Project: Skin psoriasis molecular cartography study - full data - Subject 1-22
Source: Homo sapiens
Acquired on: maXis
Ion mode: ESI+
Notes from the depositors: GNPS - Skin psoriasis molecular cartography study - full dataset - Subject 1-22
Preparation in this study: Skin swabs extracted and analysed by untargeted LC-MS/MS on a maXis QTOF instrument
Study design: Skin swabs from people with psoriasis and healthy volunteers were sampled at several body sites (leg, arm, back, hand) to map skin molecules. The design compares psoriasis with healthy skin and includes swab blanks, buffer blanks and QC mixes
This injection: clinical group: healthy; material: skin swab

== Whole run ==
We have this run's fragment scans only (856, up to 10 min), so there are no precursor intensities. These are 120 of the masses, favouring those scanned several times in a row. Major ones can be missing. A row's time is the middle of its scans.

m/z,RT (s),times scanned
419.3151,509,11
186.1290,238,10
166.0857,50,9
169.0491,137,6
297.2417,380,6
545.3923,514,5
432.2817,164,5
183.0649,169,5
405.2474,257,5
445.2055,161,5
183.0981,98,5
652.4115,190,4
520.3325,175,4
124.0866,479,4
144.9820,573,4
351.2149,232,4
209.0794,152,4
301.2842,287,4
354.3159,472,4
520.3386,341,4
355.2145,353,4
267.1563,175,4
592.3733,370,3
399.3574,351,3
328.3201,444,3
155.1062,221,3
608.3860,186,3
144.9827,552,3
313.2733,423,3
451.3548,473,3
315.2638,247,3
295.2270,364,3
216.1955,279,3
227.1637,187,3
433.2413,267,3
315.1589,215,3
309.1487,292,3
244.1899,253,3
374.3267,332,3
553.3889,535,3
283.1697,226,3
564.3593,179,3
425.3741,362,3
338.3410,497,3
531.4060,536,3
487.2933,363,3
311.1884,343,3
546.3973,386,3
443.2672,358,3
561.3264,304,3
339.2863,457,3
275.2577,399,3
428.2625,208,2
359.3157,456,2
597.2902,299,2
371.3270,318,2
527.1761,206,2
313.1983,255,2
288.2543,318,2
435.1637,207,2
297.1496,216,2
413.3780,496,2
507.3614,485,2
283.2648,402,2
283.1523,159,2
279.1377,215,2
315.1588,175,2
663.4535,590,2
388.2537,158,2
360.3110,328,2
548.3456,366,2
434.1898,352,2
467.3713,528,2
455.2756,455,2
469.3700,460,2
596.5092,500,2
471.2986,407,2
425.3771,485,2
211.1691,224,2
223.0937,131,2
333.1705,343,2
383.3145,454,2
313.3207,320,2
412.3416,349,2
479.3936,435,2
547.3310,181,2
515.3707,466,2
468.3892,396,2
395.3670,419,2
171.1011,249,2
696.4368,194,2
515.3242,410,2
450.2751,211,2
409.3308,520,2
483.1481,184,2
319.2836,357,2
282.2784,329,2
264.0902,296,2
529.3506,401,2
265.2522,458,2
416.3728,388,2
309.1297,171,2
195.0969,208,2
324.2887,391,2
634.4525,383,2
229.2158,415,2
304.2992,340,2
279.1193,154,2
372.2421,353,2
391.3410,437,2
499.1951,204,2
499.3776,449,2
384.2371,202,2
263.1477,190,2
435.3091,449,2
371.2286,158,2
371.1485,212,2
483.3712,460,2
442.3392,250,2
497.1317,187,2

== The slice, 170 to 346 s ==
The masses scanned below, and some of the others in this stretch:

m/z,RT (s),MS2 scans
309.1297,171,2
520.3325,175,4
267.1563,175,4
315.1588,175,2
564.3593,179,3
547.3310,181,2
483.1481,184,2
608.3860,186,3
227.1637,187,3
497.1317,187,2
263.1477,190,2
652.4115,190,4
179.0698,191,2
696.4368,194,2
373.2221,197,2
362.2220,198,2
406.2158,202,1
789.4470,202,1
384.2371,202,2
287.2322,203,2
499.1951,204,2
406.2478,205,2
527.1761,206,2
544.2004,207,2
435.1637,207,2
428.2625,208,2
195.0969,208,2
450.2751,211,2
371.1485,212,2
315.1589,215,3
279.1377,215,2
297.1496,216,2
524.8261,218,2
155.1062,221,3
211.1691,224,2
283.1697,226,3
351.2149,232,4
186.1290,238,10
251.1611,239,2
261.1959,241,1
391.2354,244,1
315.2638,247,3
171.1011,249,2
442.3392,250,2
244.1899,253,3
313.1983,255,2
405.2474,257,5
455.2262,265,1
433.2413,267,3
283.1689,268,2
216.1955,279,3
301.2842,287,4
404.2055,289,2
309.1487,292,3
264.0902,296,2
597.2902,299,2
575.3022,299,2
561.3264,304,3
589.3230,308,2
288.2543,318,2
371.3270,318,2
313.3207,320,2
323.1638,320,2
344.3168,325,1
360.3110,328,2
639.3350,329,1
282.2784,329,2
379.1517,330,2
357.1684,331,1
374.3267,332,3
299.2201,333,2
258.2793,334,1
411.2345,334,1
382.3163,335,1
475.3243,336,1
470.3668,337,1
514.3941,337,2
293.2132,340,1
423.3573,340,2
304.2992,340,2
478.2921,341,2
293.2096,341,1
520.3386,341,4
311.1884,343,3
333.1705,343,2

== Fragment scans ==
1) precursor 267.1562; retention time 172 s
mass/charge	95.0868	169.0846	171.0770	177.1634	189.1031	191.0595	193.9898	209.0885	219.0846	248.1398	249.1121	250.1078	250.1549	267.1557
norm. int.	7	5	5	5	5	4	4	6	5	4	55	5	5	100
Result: Best ion formula, uncertain: C13H24NaO4+. This scan alone may not settle the call.

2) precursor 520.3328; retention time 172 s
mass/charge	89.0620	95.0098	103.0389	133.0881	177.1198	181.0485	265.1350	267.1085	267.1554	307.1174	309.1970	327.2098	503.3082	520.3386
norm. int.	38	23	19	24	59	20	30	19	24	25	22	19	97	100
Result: Losses from the precursor: NH3 to 503.3082. Fragments with one fitting formula: 103.0389 C4H7O3+. Formula: undetermined. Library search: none.

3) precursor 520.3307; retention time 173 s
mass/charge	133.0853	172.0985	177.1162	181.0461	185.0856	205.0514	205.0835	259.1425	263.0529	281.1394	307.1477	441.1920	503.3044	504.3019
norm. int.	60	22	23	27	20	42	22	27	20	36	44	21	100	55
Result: Composition C22H50NO12+; not identified further. This scan alone may not settle the call.

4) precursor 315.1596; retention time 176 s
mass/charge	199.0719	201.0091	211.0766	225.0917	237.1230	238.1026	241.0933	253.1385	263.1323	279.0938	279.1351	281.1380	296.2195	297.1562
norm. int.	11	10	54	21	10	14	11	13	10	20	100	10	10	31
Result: Best ion formula, uncertain: C19H23O4+.

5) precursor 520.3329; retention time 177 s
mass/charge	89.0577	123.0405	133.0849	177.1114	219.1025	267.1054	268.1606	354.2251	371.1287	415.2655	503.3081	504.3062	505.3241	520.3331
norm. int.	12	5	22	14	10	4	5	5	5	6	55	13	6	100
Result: Best structure, with high confidence: undecaethylene glycol, OCCOCCOCCOCCOCCOCCOCCOCCOCCOCCOCCO (C22H46O12, [M+NH4]+). (p = 0.91). Class: Organooxygen compounds.
Fragment ions:
- 133.0849 = C6H13O3+ from *CCOCCOCCO
- 177.1114 = C8H17O4+ from *CCOCCOCCOCCO
- 219.1025 = C13H15O3+
- 267.1054 = C10H19O8+
- 503.3081 = C22H47O12+
- 520.3331 = C22H50NO12+ precursor
Candidates for C22H46O12 [M+NH4]+, with the chance of each:
- 91% undecaethylene glycol, OCCOCCOCCOCCOCCOCCOCCOCCOCCOCCOCCO
- 9% none of these

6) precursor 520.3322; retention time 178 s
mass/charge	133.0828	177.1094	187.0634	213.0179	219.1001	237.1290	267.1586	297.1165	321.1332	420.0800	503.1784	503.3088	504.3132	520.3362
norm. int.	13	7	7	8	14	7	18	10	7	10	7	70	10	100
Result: Likely undecaethylene glycol, OCCOCCOCCOCCOCCOCCOCCOCCOCCOCCOCCO (C22H46O12, [M+NH4]+). (p = 0.71). Class: Organooxygen compounds. This scan alone may not settle the call.
Fragment ions:
- 219.1001 = C13H15O3+
- 237.1290 = C17H17O+
- 267.1586 = C15H23O4+
- 503.3088 = C22H47O12+
- 520.3362 = C22H50NO12+ precursor
Candidates for C22H46O12 [M+NH4]+, with the chance of each:
- 71% undecaethylene glycol, OCCOCCOCCOCCOCCOCCOCCOCCOCCOCCOCCO
- 29% none of these

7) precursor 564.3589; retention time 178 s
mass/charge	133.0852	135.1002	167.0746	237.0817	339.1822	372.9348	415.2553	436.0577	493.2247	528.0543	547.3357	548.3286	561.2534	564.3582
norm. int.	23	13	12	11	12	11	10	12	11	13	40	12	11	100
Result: Composition C24H54NO13+; not identified further. This scan alone may not settle the call.

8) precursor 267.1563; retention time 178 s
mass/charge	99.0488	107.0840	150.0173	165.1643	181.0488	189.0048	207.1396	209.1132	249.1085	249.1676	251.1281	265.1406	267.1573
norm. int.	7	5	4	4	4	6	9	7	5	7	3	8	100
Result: Likely formula C13H24O4 ([M+Na]+, ion C13H24NaO4+).

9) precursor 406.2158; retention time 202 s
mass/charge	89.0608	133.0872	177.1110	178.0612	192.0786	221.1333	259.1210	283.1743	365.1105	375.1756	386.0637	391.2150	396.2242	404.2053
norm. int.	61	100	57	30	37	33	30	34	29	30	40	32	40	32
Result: Losses from the precursor: CH5N to 375.1756. Fragments with one fitting formula: 89.0608 C4H9O2+. Often a marker: 89.0608 (polyethylene glycol unit); isomers are possible. Formula: undetermined. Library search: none.

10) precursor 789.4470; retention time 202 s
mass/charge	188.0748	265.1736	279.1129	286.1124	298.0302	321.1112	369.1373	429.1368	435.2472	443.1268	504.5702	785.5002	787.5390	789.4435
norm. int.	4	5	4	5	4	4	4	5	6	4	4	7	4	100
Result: Best ion formula, uncertain: C34H70NaO18+. Another ion of the same compound would help confirm this.

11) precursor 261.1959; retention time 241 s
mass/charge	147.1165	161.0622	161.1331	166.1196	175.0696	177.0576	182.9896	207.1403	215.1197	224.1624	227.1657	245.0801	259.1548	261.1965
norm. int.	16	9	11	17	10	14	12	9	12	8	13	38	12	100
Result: Fragments with one fitting formula: 161.1331 C12H17+, 147.1165 C11H15+. Formula: undetermined. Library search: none.

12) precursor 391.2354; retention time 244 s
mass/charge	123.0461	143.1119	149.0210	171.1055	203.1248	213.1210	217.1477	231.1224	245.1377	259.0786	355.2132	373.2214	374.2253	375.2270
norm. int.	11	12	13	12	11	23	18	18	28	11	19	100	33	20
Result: Best ion formula, uncertain: C19H35O8+.
Fragment ions:
- 231.1224 = C11H19O5+
- 245.1377 = C12H21O5+
- 355.2132 = C19H31O6+
- 373.2214 = C19H33O7+

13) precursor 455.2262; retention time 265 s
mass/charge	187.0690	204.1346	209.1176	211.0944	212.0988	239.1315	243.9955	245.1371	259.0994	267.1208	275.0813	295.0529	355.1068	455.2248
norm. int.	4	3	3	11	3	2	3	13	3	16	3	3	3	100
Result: Best ion formula, uncertain: C21H36NaO9+.
Fragment ions:
- 209.1176 = C12H17O3+
- 211.0944 = C9H16NaO4+
- 455.2248 = C21H36NaO9+ precursor

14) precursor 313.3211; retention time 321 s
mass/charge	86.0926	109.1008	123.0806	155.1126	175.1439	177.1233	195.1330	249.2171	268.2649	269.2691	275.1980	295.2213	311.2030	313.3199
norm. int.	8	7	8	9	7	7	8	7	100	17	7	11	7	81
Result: Likely formula C19H40N2O ([M+H]+, ion C19H41N2O+). (p = 0.96).
Fragment ions:
- 109.1008 = C8H13+
- 123.0806 = C8H11O+
- 268.2649 = C17H34NO+
- 313.3199 = C19H41N2O+ precursor
Candidates for C19H40N2O [M+H]+, with the chance of each:
- 13% N-[3-(dimethylamino)propyl]tetradecanamide, CCCCCCCCCCCCCC(=O)NCCCN(C)C
- 87% none of these

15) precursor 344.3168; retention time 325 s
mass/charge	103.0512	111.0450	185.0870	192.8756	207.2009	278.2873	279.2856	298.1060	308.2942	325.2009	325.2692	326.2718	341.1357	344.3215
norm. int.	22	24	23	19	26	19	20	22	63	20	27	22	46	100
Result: Losses from the precursor: 2 H2O to 308.2942. Fragments with one fitting formula: 111.0450 C6H7O2+. Formula: undetermined. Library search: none.

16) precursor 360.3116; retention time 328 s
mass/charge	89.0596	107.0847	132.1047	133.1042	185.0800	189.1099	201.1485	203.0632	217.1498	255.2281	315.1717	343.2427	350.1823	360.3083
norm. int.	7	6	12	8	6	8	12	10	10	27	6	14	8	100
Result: Best ion formula, uncertain: C20H42NO4+. This scan alone may not settle the call.

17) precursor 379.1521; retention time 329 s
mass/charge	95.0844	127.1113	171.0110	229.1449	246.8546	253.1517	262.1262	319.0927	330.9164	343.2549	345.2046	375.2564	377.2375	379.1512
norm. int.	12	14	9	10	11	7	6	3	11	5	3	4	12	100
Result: Best ion formula, uncertain: C21H24NaO5+. Another ion of the same compound would help confirm this.

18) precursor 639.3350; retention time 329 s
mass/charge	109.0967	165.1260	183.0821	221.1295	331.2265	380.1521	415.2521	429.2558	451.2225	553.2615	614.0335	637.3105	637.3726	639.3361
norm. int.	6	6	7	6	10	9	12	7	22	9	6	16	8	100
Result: Composition C31H52NaO12+; not identified further. Another ion of the same compound would help confirm this.

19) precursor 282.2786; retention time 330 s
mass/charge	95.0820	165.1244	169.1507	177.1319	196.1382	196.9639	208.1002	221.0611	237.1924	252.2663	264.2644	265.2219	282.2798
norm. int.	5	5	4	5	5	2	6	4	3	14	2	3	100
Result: Composition C18H36NO+; not identified further.

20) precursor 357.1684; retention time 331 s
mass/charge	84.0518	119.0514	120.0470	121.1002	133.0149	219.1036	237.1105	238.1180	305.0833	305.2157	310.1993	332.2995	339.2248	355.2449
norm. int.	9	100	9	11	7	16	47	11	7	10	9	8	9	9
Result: Best ion formula, uncertain: C21H25O5+. This scan alone may not settle the call. Much of the strong signal is not assigned to this ion.

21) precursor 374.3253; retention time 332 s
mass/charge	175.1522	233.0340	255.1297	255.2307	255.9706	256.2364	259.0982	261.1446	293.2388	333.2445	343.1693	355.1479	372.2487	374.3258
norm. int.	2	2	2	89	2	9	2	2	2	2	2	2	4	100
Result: Best ion formula, uncertain: C21H44NO4+. This scan alone may not settle the call. (p = 0.88).
Fragment ions:
- 255.2307 = C16H31O2+
- 374.3258 = C21H44NO4+ precursor

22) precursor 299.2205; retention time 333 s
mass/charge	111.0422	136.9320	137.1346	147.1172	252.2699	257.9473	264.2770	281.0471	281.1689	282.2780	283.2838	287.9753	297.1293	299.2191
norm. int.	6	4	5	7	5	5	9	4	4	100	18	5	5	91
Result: Best ion formula, uncertain: C17H31O4+. This scan alone may not settle the call. Much of the strong signal is not assigned to this ion.

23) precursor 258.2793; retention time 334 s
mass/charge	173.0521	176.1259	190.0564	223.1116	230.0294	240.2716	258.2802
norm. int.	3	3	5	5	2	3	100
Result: Best ion formula, uncertain: C16H36NO+.

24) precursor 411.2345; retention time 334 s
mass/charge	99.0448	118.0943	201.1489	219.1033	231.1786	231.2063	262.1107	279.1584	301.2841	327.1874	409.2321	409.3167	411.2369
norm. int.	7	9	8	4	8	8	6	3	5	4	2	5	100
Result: Best ion formula, uncertain: C20H36NaO7+. Another ion of the same compound would help confirm this.

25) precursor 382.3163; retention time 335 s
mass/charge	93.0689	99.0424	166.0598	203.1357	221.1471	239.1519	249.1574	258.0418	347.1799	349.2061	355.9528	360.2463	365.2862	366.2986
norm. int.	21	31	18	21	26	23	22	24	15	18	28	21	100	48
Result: Composition C19H44NO6+; not identified further. This scan alone may not settle the call. Much of the strong signal is not assigned to this ion.

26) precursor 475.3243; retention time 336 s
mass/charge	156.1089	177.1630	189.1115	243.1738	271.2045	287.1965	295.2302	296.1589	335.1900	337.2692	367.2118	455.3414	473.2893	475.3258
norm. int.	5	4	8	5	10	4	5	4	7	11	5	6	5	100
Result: Composition C23H48NaO8+; not identified further. Another ion of the same compound would help confirm this.

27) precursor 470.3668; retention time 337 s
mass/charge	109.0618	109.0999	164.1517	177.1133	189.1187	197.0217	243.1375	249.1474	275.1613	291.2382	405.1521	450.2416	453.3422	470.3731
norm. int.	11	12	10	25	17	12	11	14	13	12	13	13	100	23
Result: Likely formula C23H48O8 ([M+NH4]+, ion C23H52NO8+). (p = 0.89). Class: Organooxygen compounds. This scan alone may not settle the call.
Fragment ions:
- 109.0999 = C8H13+
- 177.1133 = C8H17O4+
- 249.1474 = C15H21O3+
- 453.3422 = C23H49O8+
- 470.3731 = C23H52NO8+ precursor
Candidates for C23H48O8 [M+NH4]+, with the chance of each:
- 43% CCCCCCCCCOCCOCCOCCOCCOCCOCCOCCO
- 57% none of these

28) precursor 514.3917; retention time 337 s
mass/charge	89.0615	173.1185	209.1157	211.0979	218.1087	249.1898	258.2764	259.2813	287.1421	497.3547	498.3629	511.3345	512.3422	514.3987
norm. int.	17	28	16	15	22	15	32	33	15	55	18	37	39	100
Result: Best ion formula, uncertain: C25H56NO9+. This scan alone may not settle the call.

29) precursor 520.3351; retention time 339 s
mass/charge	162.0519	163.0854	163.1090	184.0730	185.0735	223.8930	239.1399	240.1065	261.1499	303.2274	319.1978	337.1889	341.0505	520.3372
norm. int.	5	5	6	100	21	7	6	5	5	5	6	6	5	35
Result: Tentatively the lipid LPC 18:2 (C26H50NO7P, [M+H]+). This scan alone may not settle the call. (p = 0.52).
Fragment ions:
- 184.0730 = C5H15NO4P+
- 239.1399 = C10H24O4P+
- 261.1499 = C16H21O3+
- 520.3372 = C26H51NO7P+ precursor

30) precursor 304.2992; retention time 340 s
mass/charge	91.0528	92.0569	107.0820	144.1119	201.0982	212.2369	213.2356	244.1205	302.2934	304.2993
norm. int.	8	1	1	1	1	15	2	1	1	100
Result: Composition C21H38N+; not identified further. (p = 0.98). Class: Benzene and substituted derivatives. This scan alone may not settle the call.
Fragment ions:
- 212.2369 = C14H30N+

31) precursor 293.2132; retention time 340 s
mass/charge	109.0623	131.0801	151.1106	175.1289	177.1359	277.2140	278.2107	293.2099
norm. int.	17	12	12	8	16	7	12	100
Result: Best ion formula, uncertain: C18H29O3+. This scan alone may not settle the call.

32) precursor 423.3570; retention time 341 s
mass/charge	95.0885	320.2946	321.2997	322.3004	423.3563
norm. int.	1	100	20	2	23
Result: Tentatively CCCCCC=CCC=CCCCCCCCC(=O)NCCC[N+](C)(C)CC(=O)[O-] or a related isomer (C25H46N2O3, [M+H]+). (p = 0.55).
Fragment ions:
- 320.2946 = C21H38NO+
- 423.3563 = C25H47N2O3+ precursor

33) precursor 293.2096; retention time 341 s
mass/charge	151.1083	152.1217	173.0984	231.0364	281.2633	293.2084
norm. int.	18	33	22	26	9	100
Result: Best ion formula, uncertain: C18H29O3+. This scan alone may not settle the call.

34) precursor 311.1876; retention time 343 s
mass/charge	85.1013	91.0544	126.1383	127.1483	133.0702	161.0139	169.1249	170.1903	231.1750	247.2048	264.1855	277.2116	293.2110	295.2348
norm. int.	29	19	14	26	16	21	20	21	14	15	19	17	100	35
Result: Best ion formula, uncertain: C14H31O5S+. Another ion of the same compound would help confirm this. Much of the strong signal is not assigned to this ion.

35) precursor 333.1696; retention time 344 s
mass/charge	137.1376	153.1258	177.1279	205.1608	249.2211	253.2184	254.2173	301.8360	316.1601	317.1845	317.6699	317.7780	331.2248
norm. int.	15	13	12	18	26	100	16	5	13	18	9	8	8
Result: Best ion formula, uncertain: C14H30NaO5S+. This scan alone may not settle the call. Much of the strong signal is not assigned to this ion.

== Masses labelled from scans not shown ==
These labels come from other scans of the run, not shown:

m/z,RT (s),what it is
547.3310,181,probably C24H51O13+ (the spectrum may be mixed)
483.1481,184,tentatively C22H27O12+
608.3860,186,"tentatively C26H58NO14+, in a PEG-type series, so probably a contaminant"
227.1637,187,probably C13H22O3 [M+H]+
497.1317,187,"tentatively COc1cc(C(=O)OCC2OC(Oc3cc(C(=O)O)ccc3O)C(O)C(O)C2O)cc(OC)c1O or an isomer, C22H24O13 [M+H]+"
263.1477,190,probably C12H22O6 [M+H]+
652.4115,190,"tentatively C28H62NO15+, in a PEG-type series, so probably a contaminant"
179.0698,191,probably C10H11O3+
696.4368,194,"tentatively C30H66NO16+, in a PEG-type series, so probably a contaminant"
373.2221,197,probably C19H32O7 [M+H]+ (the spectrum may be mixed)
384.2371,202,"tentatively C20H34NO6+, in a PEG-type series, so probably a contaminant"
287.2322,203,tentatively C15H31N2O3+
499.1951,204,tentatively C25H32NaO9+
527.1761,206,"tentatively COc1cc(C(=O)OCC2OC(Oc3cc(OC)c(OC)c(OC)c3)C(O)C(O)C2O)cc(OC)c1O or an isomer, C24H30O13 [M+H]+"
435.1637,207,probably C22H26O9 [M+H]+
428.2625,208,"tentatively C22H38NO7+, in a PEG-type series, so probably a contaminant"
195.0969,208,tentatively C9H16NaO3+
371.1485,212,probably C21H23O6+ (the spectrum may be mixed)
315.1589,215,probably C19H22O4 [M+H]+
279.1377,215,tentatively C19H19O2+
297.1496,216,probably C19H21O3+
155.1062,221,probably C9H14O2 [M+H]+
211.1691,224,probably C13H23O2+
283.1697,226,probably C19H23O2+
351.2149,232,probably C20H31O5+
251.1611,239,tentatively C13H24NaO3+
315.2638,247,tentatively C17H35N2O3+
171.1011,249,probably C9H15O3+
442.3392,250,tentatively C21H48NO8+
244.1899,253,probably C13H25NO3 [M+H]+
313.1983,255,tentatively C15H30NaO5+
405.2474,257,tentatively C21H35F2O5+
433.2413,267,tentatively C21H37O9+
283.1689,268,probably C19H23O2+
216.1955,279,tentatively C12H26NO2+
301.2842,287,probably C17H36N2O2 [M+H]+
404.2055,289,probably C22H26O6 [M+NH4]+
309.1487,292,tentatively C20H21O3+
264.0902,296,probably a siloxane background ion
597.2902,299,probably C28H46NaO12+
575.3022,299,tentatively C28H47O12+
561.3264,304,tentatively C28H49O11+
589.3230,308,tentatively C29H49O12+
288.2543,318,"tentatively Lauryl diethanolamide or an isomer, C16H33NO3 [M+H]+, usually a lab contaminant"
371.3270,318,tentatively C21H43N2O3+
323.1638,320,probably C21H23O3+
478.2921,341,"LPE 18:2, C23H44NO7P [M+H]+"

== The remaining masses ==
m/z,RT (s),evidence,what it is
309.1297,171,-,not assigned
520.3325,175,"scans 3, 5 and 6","undecaethylene glycol, C22H46O12 [M+NH4]+, usually a lab contaminant"
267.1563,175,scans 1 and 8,probably C13H24O4 [M+Na]+
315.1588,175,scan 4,tentatively C19H23O4+
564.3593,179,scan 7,"probably C24H54NO13+, in a PEG-type series, so probably a contaminant"
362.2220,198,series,"probably an ethoxylated polymer, in a series with steps of C2H4O"
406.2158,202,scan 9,not assigned
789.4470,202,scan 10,tentatively C34H70NaO18+
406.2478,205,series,"probably an ethoxylated polymer, in a series with steps of C2H4O"
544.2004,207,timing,probably [M+NH4]+ of the molecule that gives 527.1761 (C24H30O13)
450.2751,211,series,"probably an ethoxylated polymer, in a series with steps of C2H4O"
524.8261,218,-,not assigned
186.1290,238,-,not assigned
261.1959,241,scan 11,not assigned
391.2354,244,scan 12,tentatively C19H35O8+
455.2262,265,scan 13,tentatively C21H36NaO9+
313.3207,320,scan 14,probably C19H40N2O [M+H]+
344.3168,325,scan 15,not assigned
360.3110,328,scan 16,tentatively C20H42NO4+
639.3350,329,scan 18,probably C31H52NaO12+
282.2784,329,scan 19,probably C18H36NO+
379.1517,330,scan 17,tentatively C21H24NaO5+
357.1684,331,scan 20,tentatively C21H25O5+ (the spectrum may be mixed)
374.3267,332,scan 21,tentatively C21H44NO4+
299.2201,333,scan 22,tentatively C17H31O4+ (the spectrum may be mixed)
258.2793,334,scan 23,tentatively C16H36NO+
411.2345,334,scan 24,tentatively C20H36NaO7+
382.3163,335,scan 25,probably C19H44NO6+ (the spectrum may be mixed)
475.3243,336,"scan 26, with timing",probably [M+Na]+ of the molecule that gives 470.3668 (C23H48O8)
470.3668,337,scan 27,probably C23H48O8 [M+NH4]+
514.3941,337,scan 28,tentatively C25H56NO9+
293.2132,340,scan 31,tentatively C18H29O3+
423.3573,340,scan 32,"tentatively CCCCCC=CCC=CCCCCCCCC(=O)NCCC[N+](C)(C)CC(=O)[O-] or an isomer, C25H46N2O3 [M+H]+"
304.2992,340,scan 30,probably C21H38N+
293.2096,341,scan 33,tentatively C18H29O3+
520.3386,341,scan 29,"tentatively LPC 18:2, C26H50NO7P [M+H]+"
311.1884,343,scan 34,tentatively C14H31O5S+ (the spectrum may be mixed)
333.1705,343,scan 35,tentatively C14H30NaO5S+ (the spectrum may be mixed)

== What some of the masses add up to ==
- At 206 s, 2 masses probably come from one molecule, tentatively COc1cc(C(=O)OCC2OC(Oc3cc(OC)c(OC)c(OC)c3)C(O)C(O)C2O)cc(OC)c1O or an isomer (C24H30O13): 527.1761 [M+H]+ and 544.2004 [M+NH4]+.
- At 337 s, 2 masses probably come from one molecule, C23H48O8: 470.3668 [M+NH4]+ and 475.3243 [M+Na]+.